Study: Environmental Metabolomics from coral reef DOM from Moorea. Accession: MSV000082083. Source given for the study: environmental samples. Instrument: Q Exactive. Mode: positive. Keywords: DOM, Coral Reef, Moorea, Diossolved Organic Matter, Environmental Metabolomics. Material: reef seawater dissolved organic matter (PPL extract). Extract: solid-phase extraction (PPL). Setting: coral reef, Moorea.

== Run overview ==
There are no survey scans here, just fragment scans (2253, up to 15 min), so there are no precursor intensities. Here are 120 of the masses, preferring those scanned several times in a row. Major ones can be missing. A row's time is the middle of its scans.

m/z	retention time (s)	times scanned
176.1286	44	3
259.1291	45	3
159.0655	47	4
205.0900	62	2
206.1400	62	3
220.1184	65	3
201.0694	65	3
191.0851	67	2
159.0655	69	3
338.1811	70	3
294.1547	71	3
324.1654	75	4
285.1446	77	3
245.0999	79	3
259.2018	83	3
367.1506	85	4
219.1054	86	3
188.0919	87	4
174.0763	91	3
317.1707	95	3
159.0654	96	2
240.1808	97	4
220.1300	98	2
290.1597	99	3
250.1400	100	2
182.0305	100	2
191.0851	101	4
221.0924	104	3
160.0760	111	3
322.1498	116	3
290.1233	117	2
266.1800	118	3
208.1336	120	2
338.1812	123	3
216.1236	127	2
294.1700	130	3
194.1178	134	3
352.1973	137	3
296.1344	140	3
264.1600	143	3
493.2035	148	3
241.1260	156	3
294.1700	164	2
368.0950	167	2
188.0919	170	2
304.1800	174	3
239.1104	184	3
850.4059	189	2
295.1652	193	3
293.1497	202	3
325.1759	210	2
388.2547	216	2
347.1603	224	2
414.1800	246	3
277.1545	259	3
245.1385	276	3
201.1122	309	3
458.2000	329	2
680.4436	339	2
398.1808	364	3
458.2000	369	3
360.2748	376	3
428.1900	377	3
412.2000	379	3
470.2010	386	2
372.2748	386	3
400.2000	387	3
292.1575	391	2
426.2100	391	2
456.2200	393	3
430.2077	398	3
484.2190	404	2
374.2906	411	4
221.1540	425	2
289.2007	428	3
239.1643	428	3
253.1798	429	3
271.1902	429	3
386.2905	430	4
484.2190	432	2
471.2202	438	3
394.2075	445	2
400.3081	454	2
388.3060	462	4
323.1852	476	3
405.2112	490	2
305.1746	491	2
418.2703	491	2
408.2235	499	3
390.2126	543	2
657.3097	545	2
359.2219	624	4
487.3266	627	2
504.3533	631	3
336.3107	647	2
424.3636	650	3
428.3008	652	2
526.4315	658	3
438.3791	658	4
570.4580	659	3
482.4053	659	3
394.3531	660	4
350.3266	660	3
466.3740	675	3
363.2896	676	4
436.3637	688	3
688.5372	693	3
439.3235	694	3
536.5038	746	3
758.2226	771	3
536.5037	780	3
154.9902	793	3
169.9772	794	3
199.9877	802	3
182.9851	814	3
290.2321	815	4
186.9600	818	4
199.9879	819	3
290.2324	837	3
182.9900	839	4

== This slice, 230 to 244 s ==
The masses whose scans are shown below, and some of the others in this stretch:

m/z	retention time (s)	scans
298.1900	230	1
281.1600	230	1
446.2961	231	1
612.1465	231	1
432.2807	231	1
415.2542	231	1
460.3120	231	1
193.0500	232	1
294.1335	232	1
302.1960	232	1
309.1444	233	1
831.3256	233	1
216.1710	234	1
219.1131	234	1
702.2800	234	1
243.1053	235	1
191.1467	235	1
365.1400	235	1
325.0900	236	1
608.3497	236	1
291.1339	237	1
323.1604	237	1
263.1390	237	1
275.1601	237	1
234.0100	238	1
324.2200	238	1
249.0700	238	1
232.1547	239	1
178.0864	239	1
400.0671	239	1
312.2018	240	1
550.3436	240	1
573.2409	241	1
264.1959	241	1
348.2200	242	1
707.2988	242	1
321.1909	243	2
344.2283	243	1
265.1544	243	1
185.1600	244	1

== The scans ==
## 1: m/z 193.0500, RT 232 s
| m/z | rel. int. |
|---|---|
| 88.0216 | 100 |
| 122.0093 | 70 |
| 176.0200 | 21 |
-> Tentative composition C10H9O4+. A better scan would help confirm this. Much of the strong signal is not assigned to this ion.

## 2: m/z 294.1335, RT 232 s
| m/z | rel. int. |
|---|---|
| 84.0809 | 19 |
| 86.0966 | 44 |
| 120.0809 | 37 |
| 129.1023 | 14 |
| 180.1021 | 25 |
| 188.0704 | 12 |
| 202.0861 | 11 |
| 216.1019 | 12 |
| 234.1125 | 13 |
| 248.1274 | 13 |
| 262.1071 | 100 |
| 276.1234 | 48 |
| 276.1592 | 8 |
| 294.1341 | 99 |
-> Ion C15H20NO5+, likely [M+H]+ of C15H19NO5; structure open.
Annotated peaks: m/z 84.0809 C5H10N+; m/z 86.0966 C5H12N+; m/z 120.0809 C8H10N+ loss of C7H10O5; m/z 180.1021 C10H14NO2+ loss of C5H6O3; m/z 188.0704 C11H10NO2+ loss of C4H10O3; m/z 202.0861 C12H12NO2+ loss of C3H8O3; m/z 216.1019 C13H14NO2+ loss of C2H6O3; m/z 234.1125 C13H16NO3+ loss of C2H4O2; m/z 248.1274 C14H18NO3+ loss of CH2O2; m/z 262.1071 C14H16NO4+ loss of CH4O; m/z 276.1234 C15H18NO4+ loss of H2O; m/z 294.1341 C15H20NO5+ precursor

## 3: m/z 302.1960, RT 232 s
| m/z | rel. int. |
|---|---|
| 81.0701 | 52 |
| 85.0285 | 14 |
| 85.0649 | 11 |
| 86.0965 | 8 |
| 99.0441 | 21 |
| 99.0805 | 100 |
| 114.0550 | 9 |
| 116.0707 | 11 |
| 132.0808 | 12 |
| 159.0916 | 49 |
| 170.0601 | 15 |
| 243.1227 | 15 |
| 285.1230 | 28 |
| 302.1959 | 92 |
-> Ion C15H28NO5+, likely [M+H]+ of C15H27NO5; structure open. A better scan would help confirm this.
Chance of each structure for C15H27NO5 [M+H]+: CC1CCCC(CC(=O)OC(CC(=O)[O-])C[N+](C)(C)C)O1 (in silico): 0.10; none of these: 0.90
Annotated peaks: m/z 81.0701 C6H9+; m/z 85.0285 C4H5O2+; m/z 85.0649 C5H9O+; m/z 86.0965 C5H12N+; m/z 99.0441 C5H7O2+; m/z 99.0805 C6H11O+; m/z 114.0550 C5H8NO2+ loss of C10H20O3; m/z 116.0707 C5H10NO2+ loss of C10H18O3; m/z 132.0808 C9H10N+; m/z 243.1227 C12H19O5+ loss of C3H9N; m/z 302.1959 C15H28NO5+ precursor

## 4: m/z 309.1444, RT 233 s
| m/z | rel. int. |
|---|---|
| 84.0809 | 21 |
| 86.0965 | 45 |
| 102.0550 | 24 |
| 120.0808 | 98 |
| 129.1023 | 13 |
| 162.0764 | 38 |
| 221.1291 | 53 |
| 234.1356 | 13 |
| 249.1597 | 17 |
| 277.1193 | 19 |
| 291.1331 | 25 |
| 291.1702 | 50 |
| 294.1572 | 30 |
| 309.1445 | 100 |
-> Ion C15H21N2O5+, likely [M+H]+ of C15H20N2O5; structure open. Likely class: Carboxylic acids and derivatives.
Annotated peaks: m/z 84.0809 C5H10N+; m/z 86.0965 C5H12N+; m/z 102.0550 C4H8NO2+; m/z 120.0808 C8H10N+ loss of C7H11NO5; m/z 129.1023 C6H13N2O+ loss of C9H8O4; m/z 162.0764 C6H12NO4+ loss of C9H9NO; m/z 221.1291 C12H17N2O2+ loss of C3H4O3; m/z 234.1356 C13H18N2O2+•; m/z 277.1193 C14H17N2O4+ loss of CH4O; m/z 291.1331 C15H19N2O4+ loss of H2O; m/z 309.1445 C15H21N2O5+ precursor

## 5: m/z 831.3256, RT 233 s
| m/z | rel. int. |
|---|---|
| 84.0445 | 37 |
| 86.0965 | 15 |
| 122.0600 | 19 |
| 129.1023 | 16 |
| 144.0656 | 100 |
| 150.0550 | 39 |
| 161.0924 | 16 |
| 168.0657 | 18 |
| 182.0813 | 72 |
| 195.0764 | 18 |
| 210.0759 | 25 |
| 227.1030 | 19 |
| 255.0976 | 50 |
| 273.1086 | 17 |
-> Tentative composition C34H51N6O18+.
Annotated peaks: m/z 84.0445 C4H6NO+; m/z 86.0965 C5H12N+; m/z 122.0600 C7H8NO+; m/z 129.1023 C6H13N2O+; m/z 144.0656 C6H10NO3+; m/z 150.0550 C8H8NO2+; m/z 161.0924 C6H13N2O3+; m/z 168.0657 C8H10NO3+; m/z 182.0813 C9H12NO3+; m/z 195.0764 C9H11N2O3+; m/z 210.0759 C10H12NO4+; m/z 227.1030 C10H15N2O4+; m/z 255.0976 C11H15N2O5+

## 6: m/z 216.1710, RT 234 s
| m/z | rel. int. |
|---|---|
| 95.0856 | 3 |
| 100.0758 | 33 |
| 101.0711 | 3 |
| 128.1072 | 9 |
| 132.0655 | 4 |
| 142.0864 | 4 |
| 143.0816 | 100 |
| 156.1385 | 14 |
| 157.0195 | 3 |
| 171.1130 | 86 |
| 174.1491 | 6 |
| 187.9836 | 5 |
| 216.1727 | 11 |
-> Ion C10H22N3O2+, likely [M+H]+ of C10H21N3O2; structure open.
Annotated peaks: m/z 100.0758 C5H10NO+ loss of C5H12N2O; m/z 128.1072 C7H14NO+ loss of C3H8N2O; m/z 143.0816 C6H11N2O2+ loss of C4H11N; m/z 156.1385 C9H18NO+ loss of CH4N2O; m/z 171.1130 C8H15N2O2+ loss of C2H7N; m/z 174.1491 C9H20NO2+ loss of CH2N2; m/z 216.1727 C10H22N3O2+ precursor

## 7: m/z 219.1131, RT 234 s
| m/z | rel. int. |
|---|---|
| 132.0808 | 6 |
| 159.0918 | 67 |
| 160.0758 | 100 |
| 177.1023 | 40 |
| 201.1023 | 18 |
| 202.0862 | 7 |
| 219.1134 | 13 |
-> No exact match. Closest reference: C5:0 Serotonin, CCCCC(=O)NCCc1c[nH]c2ccc(O)cc12 ([M+H]+ 261.1598), shifted by -42.0470 (-C3H6). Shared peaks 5, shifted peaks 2. So [M+H]+ of C12H14N2O2.
Annotated peaks: m/z 132.0808 C9H10N+ loss of C3H5NO2; m/z 159.0918 C10H11N2+ loss of C2H4O2; m/z 160.0758 C10H10NO+ loss of C2H5NO; m/z 177.1023 C10H13N2O+ loss of C2H2O; m/z 201.1023 C12H13N2O+ loss of H2O; m/z 202.0862 C12H12NO2+ loss of NH3; m/z 219.1134 C12H15N2O2+ precursor

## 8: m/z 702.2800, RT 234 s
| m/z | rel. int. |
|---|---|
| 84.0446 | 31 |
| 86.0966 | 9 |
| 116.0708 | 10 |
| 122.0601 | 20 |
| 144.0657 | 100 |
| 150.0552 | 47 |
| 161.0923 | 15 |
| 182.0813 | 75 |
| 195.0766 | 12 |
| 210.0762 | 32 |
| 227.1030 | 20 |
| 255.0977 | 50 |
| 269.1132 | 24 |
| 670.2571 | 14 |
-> Tentative composition C29H44N5O15+.
Annotated peaks: m/z 84.0446 C4H6NO+; m/z 86.0966 C5H12N+; m/z 116.0708 C5H10NO2+; m/z 122.0601 C7H8NO+; m/z 144.0657 C6H10NO3+; m/z 150.0552 C8H8NO2+; m/z 161.0923 C6H13N2O3+; m/z 182.0813 C9H12NO3+; m/z 195.0766 C9H11N2O3+; m/z 210.0762 C10H12NO4+; m/z 227.1030 C10H15N2O4+; m/z 255.0977 C11H15N2O5+; m/z 269.1132 C12H17N2O5+; m/z 670.2571 C28H40N5O14+ loss of CH4O

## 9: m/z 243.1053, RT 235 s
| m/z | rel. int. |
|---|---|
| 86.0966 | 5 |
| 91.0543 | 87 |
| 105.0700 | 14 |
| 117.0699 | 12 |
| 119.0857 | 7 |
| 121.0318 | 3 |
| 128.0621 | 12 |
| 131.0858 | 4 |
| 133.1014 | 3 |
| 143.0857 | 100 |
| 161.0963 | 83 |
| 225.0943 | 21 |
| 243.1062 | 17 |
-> Ion C12H19O3S+, likely [M+H]+ of C12H18O3S; structure open. Likely class: Benzene and substituted derivatives.
Annotated peaks: m/z 91.0543 C7H7+ loss of C5H12O3S; m/z 105.0700 C8H9+ loss of C4H10O3S; m/z 117.0699 C9H9+; m/z 119.0857 C9H11+ loss of C3H8O3S; m/z 128.0621 C10H8+•; m/z 143.0857 C11H11+; m/z 161.0963 C11H13O+; m/z 225.0943 C12H17O2S+ loss of H2O; m/z 243.1062 C12H19O3S+ precursor

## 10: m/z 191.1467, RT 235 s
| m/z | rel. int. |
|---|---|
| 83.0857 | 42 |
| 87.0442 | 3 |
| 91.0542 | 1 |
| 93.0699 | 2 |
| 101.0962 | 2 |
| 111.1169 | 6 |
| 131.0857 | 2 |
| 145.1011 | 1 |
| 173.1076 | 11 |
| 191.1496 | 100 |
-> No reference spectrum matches. Tentative formulas, best first: C10H23OS+, score 0.38. Low-mass fragments fit 101.0962 C6H13O+.

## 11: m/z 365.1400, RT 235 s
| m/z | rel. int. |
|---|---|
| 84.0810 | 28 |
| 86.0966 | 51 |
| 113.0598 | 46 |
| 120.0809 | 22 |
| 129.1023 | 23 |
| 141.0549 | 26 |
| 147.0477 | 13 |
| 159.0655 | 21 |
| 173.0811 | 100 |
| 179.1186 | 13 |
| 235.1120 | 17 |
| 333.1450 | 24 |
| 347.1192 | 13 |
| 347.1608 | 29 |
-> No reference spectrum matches. Formula: undetermined. Low-mass fragments fit 173.0811 C8H13O4+, 159.0655 C7H11O4+, 141.0549 C7H9O3+, 129.1023 C6H13N2O+, 120.0809 C8H10N+, 113.0598 C6H9O2+, 86.0966 C5H12N+, 84.0810 C5H10N+. Commonly read as 120.0809 (phenylalanine immonium), 86.0966 (leucine or isoleucine immonium), 84.0810 (lysine or pipecolate immonium), though other structures fit.

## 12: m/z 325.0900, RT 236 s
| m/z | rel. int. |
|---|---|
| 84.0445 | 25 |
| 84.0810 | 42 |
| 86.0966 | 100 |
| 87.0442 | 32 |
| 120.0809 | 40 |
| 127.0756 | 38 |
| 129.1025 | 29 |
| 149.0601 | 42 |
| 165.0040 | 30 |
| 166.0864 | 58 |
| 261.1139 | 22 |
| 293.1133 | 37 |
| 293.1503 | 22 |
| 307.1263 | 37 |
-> Tentative composition C11H21N2O5S2+. A better scan would help confirm this.
Annotated peaks: m/z 84.0445 C4H6NO+; m/z 84.0810 C5H10N+; m/z 86.0966 C5H12N+; m/z 87.0442 C4H7O2+; m/z 120.0809 C8H10N+; m/z 127.0756 C7H11O2+ loss of C4H10N2O3S2; m/z 129.1025 C6H13N2O+ loss of C5H8O4S2; m/z 149.0601 C9H9O2+; m/z 165.0040 C5H9O2S2+ loss of C6H12N2O3; m/z 166.0864 C9H12NO2+

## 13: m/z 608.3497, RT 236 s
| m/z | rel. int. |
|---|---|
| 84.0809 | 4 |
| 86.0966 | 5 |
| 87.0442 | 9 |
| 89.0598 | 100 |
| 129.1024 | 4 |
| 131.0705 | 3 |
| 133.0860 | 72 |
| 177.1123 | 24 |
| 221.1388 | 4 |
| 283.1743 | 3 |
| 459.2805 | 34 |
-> Ion C25H54NO15+, likely [M+NH4]+ of C25H50O15; structure open. Likely class: Organooxygen compounds.
Chance of each structure for C25H50O15 [M+NH4]+: OCCOCCOCCOCCOCCOCCOCCOCCOCCOCCOC1OCC(O)C(O)C1O (in silico): 0.13; OCCOCCOCCOCCOCCOCCOCCOCCOCCOCCOC1OC(CO)C(O)C1O (in silico): 0.06; O=C(O)OCCOCCOCCOCCOCCOCCOCCOCCOCCOCCOCCOCCO: 0.04; none of these: 0.77
Annotated peaks: m/z 87.0442 C4H7O2+; m/z 89.0598 C4H9O2+; m/z 133.0860 C6H13O3+; m/z 177.1123 C8H17O4+; m/z 221.1388 C10H21O5+; m/z 459.2805 C20H43O11+ loss of C5H11NO4

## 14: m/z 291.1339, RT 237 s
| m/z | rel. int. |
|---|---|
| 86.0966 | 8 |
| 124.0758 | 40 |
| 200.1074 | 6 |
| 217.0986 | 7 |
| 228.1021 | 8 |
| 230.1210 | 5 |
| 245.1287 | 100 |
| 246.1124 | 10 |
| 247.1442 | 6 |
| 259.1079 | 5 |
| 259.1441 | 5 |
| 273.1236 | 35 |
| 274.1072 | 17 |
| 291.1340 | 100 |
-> Appears at about the same time as scan 4, and together they fit one molecule, C15H20N2O5, as [M+H]+ there and [M+H-H2O]+ here. The ion is then C15H19N2O4+.
Annotated peaks: m/z 86.0966 C5H12N+; m/z 124.0758 C7H10NO+ loss of C8H9NO3; m/z 200.1074 C13H14NO+ loss of C2H5NO3; m/z 228.1021 C14H14NO2+ loss of CH5NO2; m/z 245.1287 C14H17N2O2+ loss of CH2O2; m/z 246.1124 C14H16NO3+ loss of CH3NO; m/z 247.1442 C14H19N2O2+ loss of CO2; m/z 259.1079 C14H15N2O3+ loss of CH4O; m/z 273.1236 C15H17N2O3+ loss of H2O; m/z 274.1072 C15H16NO4+ loss of NH3; m/z 291.1340 C15H19N2O4+ precursor

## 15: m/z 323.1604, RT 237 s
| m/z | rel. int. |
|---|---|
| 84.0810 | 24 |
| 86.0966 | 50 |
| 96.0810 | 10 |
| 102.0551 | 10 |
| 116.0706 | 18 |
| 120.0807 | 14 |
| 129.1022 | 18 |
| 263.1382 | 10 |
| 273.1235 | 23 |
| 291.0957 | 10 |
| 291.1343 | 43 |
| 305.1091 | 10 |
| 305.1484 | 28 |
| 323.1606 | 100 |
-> Tentative composition C16H23N2O5+.
Annotated peaks: m/z 84.0810 C5H10N+; m/z 86.0966 C5H12N+; m/z 96.0810 C6H10N+; m/z 102.0551 C4H8NO2+; m/z 116.0706 C5H10NO2+; m/z 120.0807 C8H10N+; m/z 129.1022 C6H13N2O+ loss of C10H10O4; m/z 263.1382 C14H19N2O3+ loss of C2H4O2; m/z 273.1235 C15H17N2O3+; m/z 291.1343 C15H19N2O4+ loss of CH4O; m/z 323.1606 C16H23N2O5+ precursor

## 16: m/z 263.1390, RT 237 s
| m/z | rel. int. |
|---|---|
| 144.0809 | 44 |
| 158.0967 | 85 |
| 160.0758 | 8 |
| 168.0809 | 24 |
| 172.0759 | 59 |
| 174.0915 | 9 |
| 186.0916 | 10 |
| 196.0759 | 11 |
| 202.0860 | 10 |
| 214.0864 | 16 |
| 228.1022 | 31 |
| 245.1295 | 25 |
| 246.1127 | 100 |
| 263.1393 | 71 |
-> The ion is C14H19N2O3+.
Annotated peaks: m/z 144.0809 C10H10N+ loss of C4H9NO3; m/z 158.0967 C11H12N+ loss of C3H7NO3; m/z 160.0758 C10H10NO+ loss of C4H9NO2; m/z 168.0809 C12H10N+; m/z 172.0759 C11H10NO+ loss of C3H9NO2; m/z 174.0915 C11H12NO+ loss of C3H7NO2; m/z 186.0916 C12H12NO+ loss of C2H7NO2; m/z 196.0759 C13H10NO+; m/z 202.0860 C12H12NO2+ loss of C2H7NO; m/z 214.0864 C13H12NO2+; m/z 228.1022 C14H14NO2+ loss of H2O + NH3; m/z 245.1295 C14H17N2O2+ loss of H2O; m/z 246.1127 C14H16NO3+ loss of NH3; m/z 263.1393 C14H19N2O3+ precursor

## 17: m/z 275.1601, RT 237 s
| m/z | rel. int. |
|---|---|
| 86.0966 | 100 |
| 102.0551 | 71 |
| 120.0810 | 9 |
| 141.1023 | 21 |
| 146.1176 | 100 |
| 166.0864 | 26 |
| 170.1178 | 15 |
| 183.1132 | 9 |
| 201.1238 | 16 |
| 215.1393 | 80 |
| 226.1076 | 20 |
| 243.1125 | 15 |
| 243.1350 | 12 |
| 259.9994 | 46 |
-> Ion C12H23N2O5+, likely [M+H]+ of C12H22N2O5; structure open. Likely class: Carboxylic acids and derivatives.
Annotated peaks: m/z 86.0966 C5H12N+ loss of C7H11NO5; m/z 102.0551 C4H8NO2+ loss of C8H15NO3; m/z 120.0810 C8H10N+; m/z 141.1023 C7H13N2O+ loss of C5H10O4; m/z 146.1176 C7H16NO2+ loss of C5H7NO3; m/z 166.0864 C9H12NO2+; m/z 170.1178 C9H16NO2+ loss of C3H7NO3; m/z 183.1132 C9H15N2O2+ loss of C3H8O3; m/z 201.1238 C9H17N2O3+ loss of C3H6O2; m/z 215.1393 C10H19N2O3+ loss of C2H4O2; m/z 226.1076 C11H16NO4+; m/z 243.1350 C11H19N2O4+ loss of CH4O

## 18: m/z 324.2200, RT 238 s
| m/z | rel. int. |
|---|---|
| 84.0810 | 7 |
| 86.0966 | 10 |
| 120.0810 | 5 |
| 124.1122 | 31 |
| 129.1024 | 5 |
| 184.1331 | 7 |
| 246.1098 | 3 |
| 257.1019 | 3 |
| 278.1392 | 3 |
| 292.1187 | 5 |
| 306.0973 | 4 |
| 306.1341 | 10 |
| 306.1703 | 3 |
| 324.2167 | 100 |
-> Tentative composition C18H30NO4+.
Annotated peaks: m/z 84.0810 C5H10N+; m/z 86.0966 C5H12N+; m/z 120.0810 C8H10N+; m/z 124.1122 C8H14N+; m/z 184.1331 C10H18NO2+ loss of C8H12O2; m/z 324.2167 C18H30NO4+ precursor

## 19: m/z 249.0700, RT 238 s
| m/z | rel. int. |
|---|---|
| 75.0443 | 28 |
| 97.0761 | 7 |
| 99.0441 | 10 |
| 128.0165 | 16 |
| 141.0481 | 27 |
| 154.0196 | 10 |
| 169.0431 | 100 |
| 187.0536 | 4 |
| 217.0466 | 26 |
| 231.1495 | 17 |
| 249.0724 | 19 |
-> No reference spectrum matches. Tentative formulas, best first: C12H13N2O2S+, score 0.55. The first would be C12H12N2O2S as [M+H]+. Under C12H13N2O2S+: fragments: 169.0431 C7H9N2OS+, 141.0481 C6H9N2S+, 128.0165 C5H6NOS+, 99.0441 C5H7O2+, 97.0761 C5H9N2+, 75.0443 C3H7O2+.

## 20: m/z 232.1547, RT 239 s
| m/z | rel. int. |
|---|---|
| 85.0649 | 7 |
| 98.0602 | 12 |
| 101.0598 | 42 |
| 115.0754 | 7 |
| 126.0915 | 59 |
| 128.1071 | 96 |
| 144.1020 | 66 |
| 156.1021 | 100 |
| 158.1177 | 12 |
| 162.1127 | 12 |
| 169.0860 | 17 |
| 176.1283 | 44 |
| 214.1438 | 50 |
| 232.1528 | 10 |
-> The ion is C11H22NO4+.
Annotated peaks: m/z 85.0649 C5H9O+ loss of C6H13NO3; m/z 98.0602 C5H8NO+ loss of C6H14O3; m/z 101.0598 C5H9O2+ loss of C6H13NO2; m/z 115.0754 C6H11O2+ loss of C5H11NO2; m/z 126.0915 C7H12NO+ loss of C4H10O3; m/z 128.1071 C7H14NO+ loss of C4H8O3; m/z 144.1020 C7H14NO2+ loss of C4H8O2; m/z 156.1021 C8H14NO2+ loss of C3H8O2; m/z 158.1177 C8H16NO2+ loss of C3H6O2; m/z 162.1127 C7H16NO3+ loss of C4H6O; m/z 169.0860 C9H13O3+; m/z 176.1283 C8H18NO3+ loss of C3H4O; m/z 214.1438 C11H20NO3+ loss of H2O; m/z 232.1528 C11H22NO4+ precursor

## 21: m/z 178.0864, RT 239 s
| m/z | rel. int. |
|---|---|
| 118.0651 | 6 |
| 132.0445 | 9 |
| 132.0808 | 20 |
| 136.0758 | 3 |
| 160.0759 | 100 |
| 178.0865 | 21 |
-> Ion C10H12NO2+, likely [M+H]+ of C10H11NO2; structure open.
Chance of each structure for C10H11NO2 [M+H]+: 3-(2-hydroxyethyl)-1,3-dihydroindol-2-one, O=C1Nc2ccccc2C1CCO: 0.09; 3-hydroxy-1,3,4,5-tetrahydro-1-benzazepin-2-one, O=C1Nc2ccccc2CCC1O: 0.08; 3a-Hydroxyfuroindoline, OC12CCOC1Nc1ccccc12: 0.04; CC1c2ccccc2NC(=O)C1O (in silico): 0.03; none of these: 0.76
Annotated peaks: m/z 118.0651 C8H8N+ loss of C2H4O2; m/z 132.0445 C8H6NO+ loss of C2H6O; m/z 132.0808 C9H10N+ loss of CH2O2; m/z 160.0759 C10H10NO+ loss of H2O; m/z 178.0865 C10H12NO2+ precursor

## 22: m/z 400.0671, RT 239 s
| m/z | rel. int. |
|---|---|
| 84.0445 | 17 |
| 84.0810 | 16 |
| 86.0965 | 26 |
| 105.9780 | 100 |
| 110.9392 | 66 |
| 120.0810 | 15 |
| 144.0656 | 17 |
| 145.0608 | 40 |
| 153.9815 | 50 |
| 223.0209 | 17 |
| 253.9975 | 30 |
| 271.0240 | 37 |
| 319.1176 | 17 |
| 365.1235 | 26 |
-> Ion C12H22N3O6S3+, likely [M+H]+ of C12H21N3O6S3; structure open. A better scan would help confirm this.
Annotated peaks: m/z 84.0445 C4H6NO+; m/z 84.0810 C5H10N+; m/z 86.0965 C5H12N+; m/z 120.0810 C8H10N+; m/z 144.0656 C6H10NO3+; m/z 145.0608 C5H9N2O3+; m/z 153.9815 C2H4NO5S+; m/z 223.0209 C6H11N2O3S2+ loss of C6H11NO3S; m/z 253.9975 C7H12NO3S3+ loss of C5H10N2O3; m/z 271.0240 C7H15N2O3S3+ loss of C5H7NO3

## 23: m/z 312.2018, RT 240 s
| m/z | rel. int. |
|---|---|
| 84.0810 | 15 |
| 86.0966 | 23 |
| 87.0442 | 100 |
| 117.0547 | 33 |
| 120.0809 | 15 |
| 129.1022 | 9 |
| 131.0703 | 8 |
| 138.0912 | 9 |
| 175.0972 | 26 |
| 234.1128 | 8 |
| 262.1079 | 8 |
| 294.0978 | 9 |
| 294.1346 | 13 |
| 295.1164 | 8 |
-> The ion is C13H30NO7+.
Annotated peaks: m/z 87.0442 C4H7O2+; m/z 117.0547 C5H9O3+; m/z 131.0703 C6H11O3+

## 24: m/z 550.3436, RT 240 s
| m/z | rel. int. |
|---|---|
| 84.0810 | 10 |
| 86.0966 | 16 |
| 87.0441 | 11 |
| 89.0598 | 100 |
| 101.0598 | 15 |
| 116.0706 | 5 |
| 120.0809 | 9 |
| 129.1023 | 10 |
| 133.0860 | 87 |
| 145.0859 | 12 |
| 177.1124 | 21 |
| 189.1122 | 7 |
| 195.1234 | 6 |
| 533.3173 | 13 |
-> Tentative composition C23H52NO13+.
Chance of each structure for C23H48O13 [M+NH4]+: OCCOCCOCCOCCOCCOCC(O)COCCOCCOCCOCCOCCO (in silico): 0.05; OCCOCCOCCOCCOCCOCCOCCOCCOCCOCCOCC(O)CO (in silico): 0.04; OCCOCCOCCOCCOCCOCCOCC(O)COCCOCCOCCOCCO (in silico): 0.03; none of these: 0.88
Annotated peaks: m/z 87.0441 C4H7O2+; m/z 89.0598 C4H9O2+; m/z 101.0598 C5H9O2+; m/z 133.0860 C6H13O3+; m/z 145.0859 C7H13O3+; m/z 177.1124 C8H17O4+; m/z 189.1122 C9H17O4+; m/z 195.1234 C8H19O5+; m/z 533.3173 C23H49O13+ loss of NH3

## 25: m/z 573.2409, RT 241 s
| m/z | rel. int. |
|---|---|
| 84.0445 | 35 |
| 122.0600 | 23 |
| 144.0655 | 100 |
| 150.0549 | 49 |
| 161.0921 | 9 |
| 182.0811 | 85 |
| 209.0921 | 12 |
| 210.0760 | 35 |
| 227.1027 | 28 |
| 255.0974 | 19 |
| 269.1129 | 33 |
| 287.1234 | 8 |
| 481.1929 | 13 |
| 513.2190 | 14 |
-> The ion is C24H37N4O12+. Likely class: Carboxylic acids and derivatives.
Annotated peaks: m/z 84.0445 C4H6NO+; m/z 122.0600 C7H8NO+; m/z 144.0655 C6H10NO3+; m/z 150.0549 C8H8NO2+; m/z 161.0921 C6H13N2O3+; m/z 182.0811 C9H12NO3+; m/z 209.0921 C10H13N2O3+; m/z 210.0760 C10H12NO4+; m/z 227.1027 C10H15N2O4+; m/z 255.0974 C11H15N2O5+; m/z 269.1129 C12H17N2O5+; m/z 287.1234 C12H19N2O6+; m/z 481.1929 C21H29N4O9+ loss of C3H8O3; m/z 513.2190 C22H33N4O10+ loss of C2H4O2

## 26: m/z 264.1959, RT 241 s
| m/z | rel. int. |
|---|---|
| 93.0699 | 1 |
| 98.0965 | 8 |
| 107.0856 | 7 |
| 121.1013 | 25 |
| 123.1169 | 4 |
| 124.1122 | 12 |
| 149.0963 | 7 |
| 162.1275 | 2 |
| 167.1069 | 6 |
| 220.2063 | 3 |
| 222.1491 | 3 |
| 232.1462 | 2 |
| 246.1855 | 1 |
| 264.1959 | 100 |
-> The ion is C16H26NO2+.
Annotated peaks: m/z 93.0699 C7H9+ loss of C9H17NO2; m/z 98.0965 C6H12N+ loss of C10H14O2; m/z 107.0856 C8H11+ loss of C8H15NO2; m/z 121.1013 C9H13+ loss of C7H13NO2; m/z 123.1169 C9H15+ loss of C7H11NO2; m/z 124.1122 C8H14N+ loss of C8H12O2; m/z 149.0963 C10H13O+ loss of C6H13NO; m/z 162.1275 C11H16N+ loss of C5H10O2; m/z 167.1069 C10H15O2+ loss of C6H11N; m/z 220.2063 C15H26N+ loss of CO2; m/z 222.1491 C13H20NO2+ loss of C3H6; m/z 246.1855 C16H24NO+ loss of H2O; m/z 264.1959 C16H26NO2+ precursor

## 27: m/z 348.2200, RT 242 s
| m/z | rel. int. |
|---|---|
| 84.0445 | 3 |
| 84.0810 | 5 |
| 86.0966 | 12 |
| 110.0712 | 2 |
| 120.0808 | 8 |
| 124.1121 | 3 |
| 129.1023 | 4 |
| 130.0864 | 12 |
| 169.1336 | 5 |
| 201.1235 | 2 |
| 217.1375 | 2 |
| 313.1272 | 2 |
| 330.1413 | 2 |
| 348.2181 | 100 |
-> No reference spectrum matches. Tentative formulas, best first: C17H34NO4S+, score 0.15. Low-mass fragments fit 130.0864 C6H12NO2+, 129.1023 C6H13N2O+, 124.1121 C8H14N+, 120.0808 C8H10N+, 110.0712 C5H8N3+, 86.0966 C5H12N+, 84.0810 C5H10N+, 84.0445 C4H6NO+. Commonly read as 120.0808 (phenylalanine immonium), 110.0712 (histidine immonium), 86.0966 (leucine or isoleucine immonium), though other structures fit.

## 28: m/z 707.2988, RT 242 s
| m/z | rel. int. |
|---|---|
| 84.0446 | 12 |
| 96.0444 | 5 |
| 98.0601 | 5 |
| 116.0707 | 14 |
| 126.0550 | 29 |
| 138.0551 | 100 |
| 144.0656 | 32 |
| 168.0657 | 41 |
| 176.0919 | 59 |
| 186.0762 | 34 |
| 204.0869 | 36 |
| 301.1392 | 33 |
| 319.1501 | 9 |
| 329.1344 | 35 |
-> Level 3: related to the [M+H]+ ion of (NAG)(anNAM)-Ae, CC(=O)NC1C(OC2C3COC(O3)C(NC(C)=O)C2OC(C)C(=O)NC(C)C(=O)NC(CCC(=O)O)C(=O)O)OC(CO)C(O)C1O, with +C2H4 (+28.0313 Da). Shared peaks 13, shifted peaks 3. Formula C29H46N4O16, [M+H]+.
Annotated peaks: m/z 84.0446 C4H6NO+; m/z 96.0444 C5H6NO+; m/z 98.0601 C5H8NO+; m/z 116.0707 C5H10NO2+; m/z 126.0550 C6H8NO2+; m/z 138.0551 C7H8NO2+; m/z 144.0656 C6H10NO3+; m/z 168.0657 C8H10NO3+; m/z 176.0919 C7H14NO4+; m/z 186.0762 C8H12NO4+; m/z 204.0869 C8H14NO5+; m/z 301.1392 C13H21N2O6+; m/z 319.1501 C13H23N2O7+; m/z 329.1344 C14H21N2O7+

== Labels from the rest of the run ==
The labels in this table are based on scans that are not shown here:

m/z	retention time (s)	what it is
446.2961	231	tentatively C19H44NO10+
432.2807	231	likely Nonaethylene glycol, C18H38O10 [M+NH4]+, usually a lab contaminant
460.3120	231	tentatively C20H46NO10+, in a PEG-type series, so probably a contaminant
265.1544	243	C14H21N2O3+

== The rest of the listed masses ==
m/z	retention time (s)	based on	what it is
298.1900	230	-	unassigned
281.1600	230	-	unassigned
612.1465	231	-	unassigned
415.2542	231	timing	probably [M+H]+ of the molecule that gives 432.2807 (likely Nonaethylene glycol), usually a lab contaminant
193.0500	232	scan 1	tentatively C10H9O4+ (the spectrum may be mixed)
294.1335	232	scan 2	probably C15H19NO5 [M+H]+
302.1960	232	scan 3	probably C15H27NO5 [M+H]+
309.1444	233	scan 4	probably C15H20N2O5 [M+H]+
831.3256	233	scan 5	tentatively C34H51N6O18+
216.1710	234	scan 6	probably C10H21N3O2 [M+H]+
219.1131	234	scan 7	probably C12H14N2O2 [M+H]+
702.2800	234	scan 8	tentatively C29H44N5O15+
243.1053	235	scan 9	probably C12H18O3S [M+H]+
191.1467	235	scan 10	unassigned
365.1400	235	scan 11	unassigned
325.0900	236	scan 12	tentatively C11H21N2O5S2+
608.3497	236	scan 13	probably C25H50O15 [M+NH4]+
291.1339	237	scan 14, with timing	probably [M+H-H2O]+ of the molecule that gives 309.1444 (C15H20N2O5)
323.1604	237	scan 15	tentatively C16H23N2O5+
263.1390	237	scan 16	C14H19N2O3+
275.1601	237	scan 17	probably C12H22N2O5 [M+H]+
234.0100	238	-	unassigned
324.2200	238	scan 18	tentatively C18H30NO4+
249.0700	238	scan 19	unassigned
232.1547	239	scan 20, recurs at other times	C11H22NO4+ (perhaps background, or a peak's tail)
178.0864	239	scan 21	probably C10H11NO2 [M+H]+
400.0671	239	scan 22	probably C12H21N3O6S3 [M+H]+
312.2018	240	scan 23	C13H30NO7+, in a PEG-type series, so probably a contaminant
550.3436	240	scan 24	tentatively C23H52NO13+, in a PEG-type series, so probably a contaminant
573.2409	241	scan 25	C24H37N4O12+
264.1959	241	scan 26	C16H26NO2+
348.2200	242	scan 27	unassigned
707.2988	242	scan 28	probably C29H46N4O16 [M+H]+
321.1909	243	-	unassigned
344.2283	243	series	probably an ethoxylated polymer, one of a series with steps of C2H4O
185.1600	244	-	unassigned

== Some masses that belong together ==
- At 231 s, 2 masses probably come from one molecule, likely Nonaethylene glycol (C18H38O10), usually a lab contaminant: 432.2807 [M+NH4]+ and 415.2542 [M+H]+.
- At 233 s, 2 masses probably come from one molecule, C15H20N2O5: 309.1444 [M+H]+ and 291.1339 [M+H-H2O]+.